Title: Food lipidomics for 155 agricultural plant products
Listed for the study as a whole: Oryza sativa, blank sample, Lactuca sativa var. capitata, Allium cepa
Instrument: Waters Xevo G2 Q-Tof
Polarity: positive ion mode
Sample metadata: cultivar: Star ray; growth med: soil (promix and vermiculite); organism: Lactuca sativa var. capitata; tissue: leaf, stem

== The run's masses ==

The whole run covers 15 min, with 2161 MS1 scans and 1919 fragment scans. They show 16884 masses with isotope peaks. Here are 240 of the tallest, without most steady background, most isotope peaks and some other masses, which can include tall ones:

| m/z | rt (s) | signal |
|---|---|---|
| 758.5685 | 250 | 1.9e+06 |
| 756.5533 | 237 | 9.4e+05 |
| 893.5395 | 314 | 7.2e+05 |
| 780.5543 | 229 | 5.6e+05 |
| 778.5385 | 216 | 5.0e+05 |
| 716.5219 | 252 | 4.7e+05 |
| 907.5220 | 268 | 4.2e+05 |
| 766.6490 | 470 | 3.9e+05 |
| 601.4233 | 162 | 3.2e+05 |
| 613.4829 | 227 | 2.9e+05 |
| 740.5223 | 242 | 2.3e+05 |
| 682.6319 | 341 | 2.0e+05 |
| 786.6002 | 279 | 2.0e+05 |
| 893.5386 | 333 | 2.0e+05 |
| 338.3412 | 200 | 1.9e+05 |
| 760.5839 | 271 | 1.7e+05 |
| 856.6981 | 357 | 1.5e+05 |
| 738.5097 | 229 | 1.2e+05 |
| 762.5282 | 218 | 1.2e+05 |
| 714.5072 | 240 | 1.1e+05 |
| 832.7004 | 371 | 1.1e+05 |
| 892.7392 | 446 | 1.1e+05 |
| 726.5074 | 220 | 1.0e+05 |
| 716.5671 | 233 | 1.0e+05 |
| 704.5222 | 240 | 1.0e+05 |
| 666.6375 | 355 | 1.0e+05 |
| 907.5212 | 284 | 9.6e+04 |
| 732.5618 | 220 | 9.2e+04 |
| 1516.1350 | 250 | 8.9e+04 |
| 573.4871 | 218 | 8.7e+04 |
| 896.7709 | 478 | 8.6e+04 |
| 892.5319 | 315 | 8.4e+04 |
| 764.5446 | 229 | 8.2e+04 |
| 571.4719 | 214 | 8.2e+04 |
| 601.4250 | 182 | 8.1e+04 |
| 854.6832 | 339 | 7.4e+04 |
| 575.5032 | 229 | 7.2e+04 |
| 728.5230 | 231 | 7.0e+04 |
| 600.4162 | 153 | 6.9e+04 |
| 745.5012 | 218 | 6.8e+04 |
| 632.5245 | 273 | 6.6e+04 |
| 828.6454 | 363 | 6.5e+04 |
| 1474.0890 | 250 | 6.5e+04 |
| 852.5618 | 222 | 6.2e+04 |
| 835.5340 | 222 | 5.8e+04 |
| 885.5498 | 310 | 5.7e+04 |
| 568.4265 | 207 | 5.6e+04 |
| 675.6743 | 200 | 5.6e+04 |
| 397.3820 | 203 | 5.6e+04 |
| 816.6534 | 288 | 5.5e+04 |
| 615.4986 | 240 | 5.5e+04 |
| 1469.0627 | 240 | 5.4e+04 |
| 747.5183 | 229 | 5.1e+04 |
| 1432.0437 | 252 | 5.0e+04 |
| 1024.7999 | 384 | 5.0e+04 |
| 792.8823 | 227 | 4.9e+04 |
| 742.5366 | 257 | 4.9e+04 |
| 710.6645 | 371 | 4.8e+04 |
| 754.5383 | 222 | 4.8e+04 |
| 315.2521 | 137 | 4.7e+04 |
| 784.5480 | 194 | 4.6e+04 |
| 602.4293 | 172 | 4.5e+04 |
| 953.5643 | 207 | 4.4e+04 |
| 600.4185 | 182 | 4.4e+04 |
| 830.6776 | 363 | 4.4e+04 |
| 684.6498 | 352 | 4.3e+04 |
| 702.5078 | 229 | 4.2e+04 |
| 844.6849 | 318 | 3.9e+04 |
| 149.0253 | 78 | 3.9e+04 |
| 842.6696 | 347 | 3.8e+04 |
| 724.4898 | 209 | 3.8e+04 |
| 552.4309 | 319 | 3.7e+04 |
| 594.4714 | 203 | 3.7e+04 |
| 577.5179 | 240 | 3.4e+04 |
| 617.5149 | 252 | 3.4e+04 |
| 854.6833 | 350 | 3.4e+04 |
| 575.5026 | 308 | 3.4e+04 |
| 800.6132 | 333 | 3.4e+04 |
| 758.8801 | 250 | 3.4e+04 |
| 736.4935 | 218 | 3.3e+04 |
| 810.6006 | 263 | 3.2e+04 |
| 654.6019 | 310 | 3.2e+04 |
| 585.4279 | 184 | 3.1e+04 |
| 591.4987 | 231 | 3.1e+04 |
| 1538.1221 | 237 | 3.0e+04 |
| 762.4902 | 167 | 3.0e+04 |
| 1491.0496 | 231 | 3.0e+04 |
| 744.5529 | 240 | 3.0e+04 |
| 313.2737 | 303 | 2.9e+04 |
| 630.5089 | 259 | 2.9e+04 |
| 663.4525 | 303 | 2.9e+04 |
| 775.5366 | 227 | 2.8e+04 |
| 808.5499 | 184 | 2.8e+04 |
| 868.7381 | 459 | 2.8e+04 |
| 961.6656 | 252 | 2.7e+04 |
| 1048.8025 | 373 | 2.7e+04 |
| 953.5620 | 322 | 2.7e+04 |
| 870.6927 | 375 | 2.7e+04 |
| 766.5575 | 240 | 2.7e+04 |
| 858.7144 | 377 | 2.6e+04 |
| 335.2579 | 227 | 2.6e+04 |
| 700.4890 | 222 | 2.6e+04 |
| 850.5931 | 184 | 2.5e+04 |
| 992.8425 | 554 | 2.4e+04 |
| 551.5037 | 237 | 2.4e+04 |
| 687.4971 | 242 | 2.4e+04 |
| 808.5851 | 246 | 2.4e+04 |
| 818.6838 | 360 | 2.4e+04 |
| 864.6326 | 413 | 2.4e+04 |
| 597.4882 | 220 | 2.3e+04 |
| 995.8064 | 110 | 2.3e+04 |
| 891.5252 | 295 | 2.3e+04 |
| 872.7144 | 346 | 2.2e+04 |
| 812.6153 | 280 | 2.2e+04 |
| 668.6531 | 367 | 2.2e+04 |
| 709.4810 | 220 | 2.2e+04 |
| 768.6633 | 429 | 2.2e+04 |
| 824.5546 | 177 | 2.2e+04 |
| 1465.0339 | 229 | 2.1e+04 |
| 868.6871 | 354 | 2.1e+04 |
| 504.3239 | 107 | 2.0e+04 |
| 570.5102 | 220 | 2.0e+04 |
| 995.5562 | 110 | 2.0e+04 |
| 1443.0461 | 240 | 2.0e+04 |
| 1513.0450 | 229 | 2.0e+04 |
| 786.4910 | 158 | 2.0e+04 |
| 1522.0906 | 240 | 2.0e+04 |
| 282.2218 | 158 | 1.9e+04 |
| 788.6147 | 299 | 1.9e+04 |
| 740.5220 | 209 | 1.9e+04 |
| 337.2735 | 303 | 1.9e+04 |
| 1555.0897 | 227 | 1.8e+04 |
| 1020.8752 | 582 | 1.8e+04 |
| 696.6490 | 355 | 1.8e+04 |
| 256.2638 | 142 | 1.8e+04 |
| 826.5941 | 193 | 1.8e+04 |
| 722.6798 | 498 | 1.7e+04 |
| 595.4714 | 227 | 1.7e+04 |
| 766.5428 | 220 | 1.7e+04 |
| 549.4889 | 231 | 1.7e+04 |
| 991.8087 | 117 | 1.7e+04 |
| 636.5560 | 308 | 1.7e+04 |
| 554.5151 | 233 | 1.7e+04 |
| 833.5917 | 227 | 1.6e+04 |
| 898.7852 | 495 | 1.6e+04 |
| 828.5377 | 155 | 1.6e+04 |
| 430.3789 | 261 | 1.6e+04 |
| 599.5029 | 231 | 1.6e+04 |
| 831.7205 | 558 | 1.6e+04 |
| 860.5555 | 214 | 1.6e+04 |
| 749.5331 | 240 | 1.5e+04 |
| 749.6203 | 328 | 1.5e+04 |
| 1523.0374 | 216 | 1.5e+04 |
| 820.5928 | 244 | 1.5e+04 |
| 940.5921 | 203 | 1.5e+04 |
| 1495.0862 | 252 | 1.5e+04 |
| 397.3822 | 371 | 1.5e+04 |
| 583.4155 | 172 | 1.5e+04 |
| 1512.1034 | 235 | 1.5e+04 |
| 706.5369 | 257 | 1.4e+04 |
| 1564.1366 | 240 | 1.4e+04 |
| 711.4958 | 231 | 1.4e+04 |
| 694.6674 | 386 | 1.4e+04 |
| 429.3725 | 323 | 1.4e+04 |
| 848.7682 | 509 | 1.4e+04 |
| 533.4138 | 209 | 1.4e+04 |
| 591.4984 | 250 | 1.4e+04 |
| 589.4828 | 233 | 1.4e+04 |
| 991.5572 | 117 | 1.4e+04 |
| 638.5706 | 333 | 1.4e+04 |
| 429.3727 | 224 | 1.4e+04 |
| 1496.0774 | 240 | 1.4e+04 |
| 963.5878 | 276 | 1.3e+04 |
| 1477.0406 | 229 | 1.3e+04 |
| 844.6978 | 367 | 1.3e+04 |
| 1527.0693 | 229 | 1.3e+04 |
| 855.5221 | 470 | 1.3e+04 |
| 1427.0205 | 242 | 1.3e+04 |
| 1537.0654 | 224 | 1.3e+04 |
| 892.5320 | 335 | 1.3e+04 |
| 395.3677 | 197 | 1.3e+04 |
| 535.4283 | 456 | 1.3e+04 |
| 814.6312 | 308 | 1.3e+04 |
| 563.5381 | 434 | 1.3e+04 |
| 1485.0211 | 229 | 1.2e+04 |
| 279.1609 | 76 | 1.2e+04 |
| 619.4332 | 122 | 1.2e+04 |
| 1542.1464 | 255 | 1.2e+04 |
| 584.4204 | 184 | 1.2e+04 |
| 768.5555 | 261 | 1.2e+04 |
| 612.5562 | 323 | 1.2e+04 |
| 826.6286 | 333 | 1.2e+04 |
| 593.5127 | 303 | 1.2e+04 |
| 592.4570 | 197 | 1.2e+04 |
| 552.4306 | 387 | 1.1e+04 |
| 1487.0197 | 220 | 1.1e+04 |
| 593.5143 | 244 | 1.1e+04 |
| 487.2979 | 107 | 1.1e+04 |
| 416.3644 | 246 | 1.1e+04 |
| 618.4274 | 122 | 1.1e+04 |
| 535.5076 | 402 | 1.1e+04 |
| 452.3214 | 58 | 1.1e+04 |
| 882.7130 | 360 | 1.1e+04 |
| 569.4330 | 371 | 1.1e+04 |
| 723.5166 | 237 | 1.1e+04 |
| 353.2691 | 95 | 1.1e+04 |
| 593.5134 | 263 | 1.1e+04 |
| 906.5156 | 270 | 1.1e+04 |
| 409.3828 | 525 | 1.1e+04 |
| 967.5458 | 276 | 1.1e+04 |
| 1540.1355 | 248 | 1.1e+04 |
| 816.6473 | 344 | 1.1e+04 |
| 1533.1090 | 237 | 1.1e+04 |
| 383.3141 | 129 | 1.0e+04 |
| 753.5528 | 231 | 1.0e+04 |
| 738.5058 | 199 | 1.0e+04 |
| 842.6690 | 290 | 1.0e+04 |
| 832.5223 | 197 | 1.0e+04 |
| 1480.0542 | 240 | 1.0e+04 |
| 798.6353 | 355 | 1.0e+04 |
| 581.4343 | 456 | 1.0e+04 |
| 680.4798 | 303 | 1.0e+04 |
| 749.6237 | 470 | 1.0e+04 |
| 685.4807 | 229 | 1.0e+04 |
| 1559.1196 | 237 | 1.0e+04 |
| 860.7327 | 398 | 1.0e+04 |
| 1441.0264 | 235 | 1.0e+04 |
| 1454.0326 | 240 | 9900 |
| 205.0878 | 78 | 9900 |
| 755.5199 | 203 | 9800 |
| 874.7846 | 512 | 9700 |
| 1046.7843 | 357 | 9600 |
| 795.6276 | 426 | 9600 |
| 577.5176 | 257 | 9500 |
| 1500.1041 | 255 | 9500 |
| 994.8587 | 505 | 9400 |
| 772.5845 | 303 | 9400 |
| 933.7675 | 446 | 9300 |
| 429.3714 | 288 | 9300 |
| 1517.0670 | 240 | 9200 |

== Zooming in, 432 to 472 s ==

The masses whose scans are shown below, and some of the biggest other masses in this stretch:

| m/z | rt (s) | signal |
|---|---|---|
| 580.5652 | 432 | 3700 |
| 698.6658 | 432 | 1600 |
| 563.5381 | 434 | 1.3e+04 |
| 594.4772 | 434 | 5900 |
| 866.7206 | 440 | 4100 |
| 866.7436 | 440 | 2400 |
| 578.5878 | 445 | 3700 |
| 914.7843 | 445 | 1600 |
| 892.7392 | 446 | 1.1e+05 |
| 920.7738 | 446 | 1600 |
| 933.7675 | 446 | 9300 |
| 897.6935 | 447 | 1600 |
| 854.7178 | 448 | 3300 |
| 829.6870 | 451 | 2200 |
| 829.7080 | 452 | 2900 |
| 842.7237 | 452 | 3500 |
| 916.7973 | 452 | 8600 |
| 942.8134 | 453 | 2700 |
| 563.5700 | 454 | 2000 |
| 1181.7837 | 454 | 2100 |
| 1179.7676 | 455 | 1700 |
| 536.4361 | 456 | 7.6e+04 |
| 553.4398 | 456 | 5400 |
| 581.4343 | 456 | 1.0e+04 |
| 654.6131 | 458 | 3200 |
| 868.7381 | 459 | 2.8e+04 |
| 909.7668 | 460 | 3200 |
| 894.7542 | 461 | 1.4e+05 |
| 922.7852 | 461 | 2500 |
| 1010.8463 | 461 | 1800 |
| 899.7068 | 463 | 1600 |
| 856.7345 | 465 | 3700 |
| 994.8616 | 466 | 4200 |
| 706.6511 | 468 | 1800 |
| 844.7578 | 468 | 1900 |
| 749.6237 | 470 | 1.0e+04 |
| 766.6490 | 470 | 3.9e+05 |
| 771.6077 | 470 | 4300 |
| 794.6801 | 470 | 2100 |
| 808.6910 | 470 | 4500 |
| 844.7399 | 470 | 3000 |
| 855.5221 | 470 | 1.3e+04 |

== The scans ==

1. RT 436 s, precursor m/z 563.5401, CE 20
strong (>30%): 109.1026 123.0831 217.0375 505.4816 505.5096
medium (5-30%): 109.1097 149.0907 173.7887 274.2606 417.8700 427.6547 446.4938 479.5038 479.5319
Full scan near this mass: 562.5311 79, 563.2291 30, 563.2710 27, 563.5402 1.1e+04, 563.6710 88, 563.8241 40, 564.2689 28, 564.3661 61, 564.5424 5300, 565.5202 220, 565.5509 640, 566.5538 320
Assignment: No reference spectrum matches. No formula scored well. Small ions: 149.0907 C5H13N2O3+, 109.1026 C8H13+.

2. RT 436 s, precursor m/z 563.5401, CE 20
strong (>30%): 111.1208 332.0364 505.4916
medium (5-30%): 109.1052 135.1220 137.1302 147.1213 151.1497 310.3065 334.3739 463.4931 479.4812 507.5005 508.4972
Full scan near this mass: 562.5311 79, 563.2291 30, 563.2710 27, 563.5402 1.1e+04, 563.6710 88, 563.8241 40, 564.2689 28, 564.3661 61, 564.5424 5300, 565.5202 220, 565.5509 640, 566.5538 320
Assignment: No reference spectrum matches. No formula scored well. Small ions: 151.1497 C11H19+.

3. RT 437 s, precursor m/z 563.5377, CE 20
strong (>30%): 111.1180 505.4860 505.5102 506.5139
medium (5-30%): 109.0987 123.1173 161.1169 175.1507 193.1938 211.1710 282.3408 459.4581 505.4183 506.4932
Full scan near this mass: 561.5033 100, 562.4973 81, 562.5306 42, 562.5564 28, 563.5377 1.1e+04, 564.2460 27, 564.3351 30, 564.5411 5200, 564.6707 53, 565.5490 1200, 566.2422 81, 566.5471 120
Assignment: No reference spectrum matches. No formula scored well. Small ions: 123.1173 C9H15+, 111.1180 C8H15+.

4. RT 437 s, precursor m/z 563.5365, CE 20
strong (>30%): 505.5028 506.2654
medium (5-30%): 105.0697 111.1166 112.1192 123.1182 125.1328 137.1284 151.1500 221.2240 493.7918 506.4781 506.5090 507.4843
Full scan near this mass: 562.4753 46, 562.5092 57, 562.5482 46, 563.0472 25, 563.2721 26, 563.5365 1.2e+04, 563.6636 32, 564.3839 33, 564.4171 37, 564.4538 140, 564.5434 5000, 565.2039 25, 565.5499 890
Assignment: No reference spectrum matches. No formula scored well. Small ions: 125.1328 C9H17+, 123.1182 C9H15+, 111.1166 C8H15+.

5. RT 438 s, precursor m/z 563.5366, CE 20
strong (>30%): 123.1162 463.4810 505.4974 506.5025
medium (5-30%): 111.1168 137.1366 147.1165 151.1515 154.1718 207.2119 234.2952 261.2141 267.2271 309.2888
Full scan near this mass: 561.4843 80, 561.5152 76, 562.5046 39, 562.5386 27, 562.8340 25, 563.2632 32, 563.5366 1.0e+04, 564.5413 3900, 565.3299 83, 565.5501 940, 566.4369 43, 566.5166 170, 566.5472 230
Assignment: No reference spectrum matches. Ranked ion formulas (unconfirmed): C37H71O3+, score 0.52. The first would be C37H70O3 as [M+H]+. Under C37H71O3+: fragment formulas: 505.4974 C34H65O2+, 207.2119 C15H27+, 147.1165 C11H15+, 123.1162 C9H15+, 111.1168 C8H15+.

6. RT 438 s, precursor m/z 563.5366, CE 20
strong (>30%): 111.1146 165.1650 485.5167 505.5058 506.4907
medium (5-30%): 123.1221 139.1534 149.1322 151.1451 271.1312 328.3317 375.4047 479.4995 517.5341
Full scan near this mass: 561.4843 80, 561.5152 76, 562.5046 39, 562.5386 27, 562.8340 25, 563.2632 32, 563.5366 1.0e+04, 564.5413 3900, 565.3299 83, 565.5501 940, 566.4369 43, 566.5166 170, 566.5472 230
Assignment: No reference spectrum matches. No formula scored well. Neutral losses: CH2O2 to 517.5341. Small ions: 165.1650 C12H21+.

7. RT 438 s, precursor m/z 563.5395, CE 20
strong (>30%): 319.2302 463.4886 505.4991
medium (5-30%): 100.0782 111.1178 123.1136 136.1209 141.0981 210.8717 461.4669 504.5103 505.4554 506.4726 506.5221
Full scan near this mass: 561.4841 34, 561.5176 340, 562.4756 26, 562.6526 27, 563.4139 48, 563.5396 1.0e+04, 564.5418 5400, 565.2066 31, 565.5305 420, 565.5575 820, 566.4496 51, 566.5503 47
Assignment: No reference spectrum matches. No formula scored well. Small ions: 111.1178 C8H15+.

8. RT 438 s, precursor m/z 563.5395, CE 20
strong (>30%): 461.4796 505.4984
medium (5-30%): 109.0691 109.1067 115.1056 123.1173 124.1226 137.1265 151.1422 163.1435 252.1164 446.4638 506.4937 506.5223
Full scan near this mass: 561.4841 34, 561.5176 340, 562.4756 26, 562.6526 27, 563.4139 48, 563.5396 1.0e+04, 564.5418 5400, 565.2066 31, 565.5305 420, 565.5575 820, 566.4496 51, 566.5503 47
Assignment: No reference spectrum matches. No formula scored well. Small ions: 123.1173 C9H15+.

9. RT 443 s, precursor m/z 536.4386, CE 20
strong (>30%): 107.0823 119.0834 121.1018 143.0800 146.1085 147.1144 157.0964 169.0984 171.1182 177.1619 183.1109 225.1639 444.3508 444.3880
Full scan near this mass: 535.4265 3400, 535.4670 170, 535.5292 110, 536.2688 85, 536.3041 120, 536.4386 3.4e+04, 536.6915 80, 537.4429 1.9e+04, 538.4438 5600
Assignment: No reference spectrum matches. No formula scored well. Small ions: 121.1018 C9H13+.

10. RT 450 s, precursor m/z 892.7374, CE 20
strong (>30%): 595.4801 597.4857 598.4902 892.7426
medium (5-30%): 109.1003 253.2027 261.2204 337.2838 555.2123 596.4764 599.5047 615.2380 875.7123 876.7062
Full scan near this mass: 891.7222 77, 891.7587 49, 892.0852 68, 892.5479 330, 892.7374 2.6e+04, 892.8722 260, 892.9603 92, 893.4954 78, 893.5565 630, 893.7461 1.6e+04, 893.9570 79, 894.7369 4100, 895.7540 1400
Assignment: Ion formula probably C57H98NO6+. Class: Glycerolipids. This scan alone may not settle the call.
Peak assignments: 109.1003 = C8H13+; 261.2204 = C18H29O+; 597.4857 = C39H65O4+; 599.5047 = C39H67O4+; 875.7123 = C57H95O6+ (loss of NH3); 876.7062 = C56H94NO6+ (loss of CH4); 892.7426 = C57H98NO6+ precursor

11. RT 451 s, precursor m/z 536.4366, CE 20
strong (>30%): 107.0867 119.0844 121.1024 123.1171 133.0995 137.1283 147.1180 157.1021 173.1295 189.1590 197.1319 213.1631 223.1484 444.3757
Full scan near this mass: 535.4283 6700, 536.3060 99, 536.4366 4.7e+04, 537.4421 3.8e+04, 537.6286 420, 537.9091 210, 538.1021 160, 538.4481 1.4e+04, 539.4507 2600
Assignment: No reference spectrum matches. No formula scored well. Small ions: 121.1024 C9H13+, 107.0867 C8H11+.

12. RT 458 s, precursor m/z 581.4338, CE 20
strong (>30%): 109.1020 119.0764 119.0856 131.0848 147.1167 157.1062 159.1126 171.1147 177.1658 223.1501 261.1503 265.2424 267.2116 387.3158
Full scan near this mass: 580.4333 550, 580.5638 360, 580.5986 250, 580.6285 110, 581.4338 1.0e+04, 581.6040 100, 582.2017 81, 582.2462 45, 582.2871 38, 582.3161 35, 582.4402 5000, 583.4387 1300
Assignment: Ion formula probably C41H57O2+. This scan alone may not settle the call. Much of the strong signal is not assigned to this ion.

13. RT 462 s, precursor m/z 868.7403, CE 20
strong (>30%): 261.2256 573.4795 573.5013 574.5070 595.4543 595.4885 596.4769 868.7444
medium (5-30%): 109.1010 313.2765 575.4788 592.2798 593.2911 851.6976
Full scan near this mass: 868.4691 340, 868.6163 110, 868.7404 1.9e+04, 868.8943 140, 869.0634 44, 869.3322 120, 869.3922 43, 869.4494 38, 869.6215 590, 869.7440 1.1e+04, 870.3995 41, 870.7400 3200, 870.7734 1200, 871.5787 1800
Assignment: Ion formula probably C55H98NO6+. Class: Glycerolipids.
Peak assignments: 109.1010 = C8H13+; 574.5070 = C33H68NO6+; 595.4885 = C36H67O6+; 868.7444 = C55H98NO6+ precursor

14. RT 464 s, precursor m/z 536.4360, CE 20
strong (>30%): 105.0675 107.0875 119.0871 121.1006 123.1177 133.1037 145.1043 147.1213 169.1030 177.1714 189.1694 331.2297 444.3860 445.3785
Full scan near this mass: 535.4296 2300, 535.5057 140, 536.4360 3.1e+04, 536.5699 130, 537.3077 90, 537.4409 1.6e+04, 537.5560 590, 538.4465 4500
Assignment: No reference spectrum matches. No formula scored well. Small ions: 123.1177 C9H15+.

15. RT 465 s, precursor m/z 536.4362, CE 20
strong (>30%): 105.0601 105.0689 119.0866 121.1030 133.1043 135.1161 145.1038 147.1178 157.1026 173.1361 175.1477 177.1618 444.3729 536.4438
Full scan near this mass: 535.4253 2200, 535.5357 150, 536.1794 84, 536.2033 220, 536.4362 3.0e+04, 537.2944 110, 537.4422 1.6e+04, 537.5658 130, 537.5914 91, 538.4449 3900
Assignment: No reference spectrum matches. No formula scored well. Small ions: 121.1030 C9H13+.

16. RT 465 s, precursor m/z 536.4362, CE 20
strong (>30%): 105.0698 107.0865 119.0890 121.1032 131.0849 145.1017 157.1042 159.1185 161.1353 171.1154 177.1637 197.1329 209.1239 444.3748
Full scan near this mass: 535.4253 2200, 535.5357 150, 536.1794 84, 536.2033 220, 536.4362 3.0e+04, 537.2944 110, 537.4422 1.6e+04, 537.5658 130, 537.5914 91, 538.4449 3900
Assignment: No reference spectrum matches. No formula scored well. Small ions: 145.1017 C11H13+, 107.0865 C8H11+.

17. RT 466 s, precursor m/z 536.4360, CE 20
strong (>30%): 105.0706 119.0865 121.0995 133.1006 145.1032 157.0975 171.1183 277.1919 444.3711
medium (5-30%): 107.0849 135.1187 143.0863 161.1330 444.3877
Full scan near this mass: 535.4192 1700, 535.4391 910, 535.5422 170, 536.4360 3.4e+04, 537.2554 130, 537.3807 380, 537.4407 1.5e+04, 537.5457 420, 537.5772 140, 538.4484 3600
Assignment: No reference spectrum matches. No formula scored well. Small ions: 161.1330 C12H17+.

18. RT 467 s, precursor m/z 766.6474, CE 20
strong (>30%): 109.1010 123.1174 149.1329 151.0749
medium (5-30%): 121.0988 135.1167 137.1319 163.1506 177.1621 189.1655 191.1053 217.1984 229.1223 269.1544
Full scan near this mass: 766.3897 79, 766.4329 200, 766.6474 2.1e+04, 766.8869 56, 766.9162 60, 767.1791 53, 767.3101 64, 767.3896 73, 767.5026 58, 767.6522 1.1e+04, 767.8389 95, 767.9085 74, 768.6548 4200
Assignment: Ion C53H84NO2+, likely [M+NH4]+ of C53H80O2; structure open. This scan alone may not settle the call.
Possible structures for C53H80O2 [M+NH4]+ (probability): Plastoquinone, CC(C)=CCCC(C)=CCCC(C)=CCCC(C)=CCCC(C)=CCCC(C)=CCCC(C)=CCCC(C)=CCCC(C)=CCC1=CC(=O)C(C)=C(C)C1=O: 33%; CC(C)=CCCC(C)=CCCC(C)=CCCC(C)=CCCC(C)=CCCC=C(C)CCC(C)=CCCC(C)=CCCC(C)=CCC1=CC(=O)C(C)=C(C)C1=O: 3%; not listed: 64%
Peak assignments: 109.1010 = C8H13+; 123.1174 = C9H15+; 135.1167 = C10H15+; 137.1319 = C10H17+; 149.1329 = C11H17+; 151.0749 = C9H11O2+; 177.1621 = C13H21+; 189.1655 = C14H21+; 191.1053 = C12H15O2+; 229.1223 = C15H17O2+; 269.1544 = C18H21O2+

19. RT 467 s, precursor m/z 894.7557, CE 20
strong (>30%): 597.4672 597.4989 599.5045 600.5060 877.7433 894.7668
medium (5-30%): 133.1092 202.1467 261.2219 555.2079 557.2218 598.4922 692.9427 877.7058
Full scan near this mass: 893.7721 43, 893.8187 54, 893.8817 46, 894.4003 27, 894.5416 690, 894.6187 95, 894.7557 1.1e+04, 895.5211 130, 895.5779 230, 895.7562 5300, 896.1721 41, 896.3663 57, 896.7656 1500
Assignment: Ion formula probably C57H100NO6+. Class: Glycerolipids.
Peak assignments: 261.2219 = C18H29O+; 599.5045 = C39H67O4+

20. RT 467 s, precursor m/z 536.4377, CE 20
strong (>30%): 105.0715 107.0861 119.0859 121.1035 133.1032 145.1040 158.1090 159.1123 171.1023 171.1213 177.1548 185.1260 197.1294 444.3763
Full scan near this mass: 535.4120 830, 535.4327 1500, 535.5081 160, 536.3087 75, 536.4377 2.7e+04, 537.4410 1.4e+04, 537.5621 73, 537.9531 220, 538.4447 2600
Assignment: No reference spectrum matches. No formula scored well. Small ions: 107.0861 C8H11+.

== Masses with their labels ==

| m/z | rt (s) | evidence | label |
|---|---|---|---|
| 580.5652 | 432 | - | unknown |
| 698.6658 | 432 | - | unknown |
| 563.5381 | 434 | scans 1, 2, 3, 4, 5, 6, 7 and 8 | unknown |
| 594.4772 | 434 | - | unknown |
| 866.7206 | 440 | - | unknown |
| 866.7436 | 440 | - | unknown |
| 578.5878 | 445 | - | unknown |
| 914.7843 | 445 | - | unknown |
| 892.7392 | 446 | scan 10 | tentatively C57H98NO6+ |
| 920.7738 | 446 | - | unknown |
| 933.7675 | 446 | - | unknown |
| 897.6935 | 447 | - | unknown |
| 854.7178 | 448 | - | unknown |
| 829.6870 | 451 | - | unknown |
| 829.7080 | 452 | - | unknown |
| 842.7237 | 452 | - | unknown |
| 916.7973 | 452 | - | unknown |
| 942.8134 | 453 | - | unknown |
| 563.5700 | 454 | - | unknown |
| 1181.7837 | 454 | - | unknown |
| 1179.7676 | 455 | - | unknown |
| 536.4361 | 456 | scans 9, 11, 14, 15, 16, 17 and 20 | unknown |
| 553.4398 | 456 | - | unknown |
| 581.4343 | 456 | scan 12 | tentatively C41H57O2+ (the spectrum may be mixed) |
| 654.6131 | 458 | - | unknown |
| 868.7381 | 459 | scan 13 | tentatively C55H98NO6+ |
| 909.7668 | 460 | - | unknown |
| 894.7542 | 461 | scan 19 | tentatively C57H100NO6+ |
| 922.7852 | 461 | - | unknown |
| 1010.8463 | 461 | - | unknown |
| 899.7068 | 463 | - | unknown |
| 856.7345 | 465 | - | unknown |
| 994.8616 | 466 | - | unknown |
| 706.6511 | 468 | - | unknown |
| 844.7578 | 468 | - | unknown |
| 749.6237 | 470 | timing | probably [M+H]+ of the molecule that gives 766.6490 (C53H80O2) |
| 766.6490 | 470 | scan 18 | probably C53H80O2 [M+NH4]+ |
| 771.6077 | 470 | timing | probably [M+Na]+ of the molecule that gives 766.6490 (C53H80O2) |
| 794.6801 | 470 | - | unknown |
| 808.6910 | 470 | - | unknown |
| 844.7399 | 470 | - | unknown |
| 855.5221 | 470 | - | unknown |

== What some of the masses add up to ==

- At 470 s, 3 masses probably come from one molecule, C53H80O2: 766.6490 [M+NH4]+, 749.6237 [M+H]+ and 771.6077 [M+Na]+.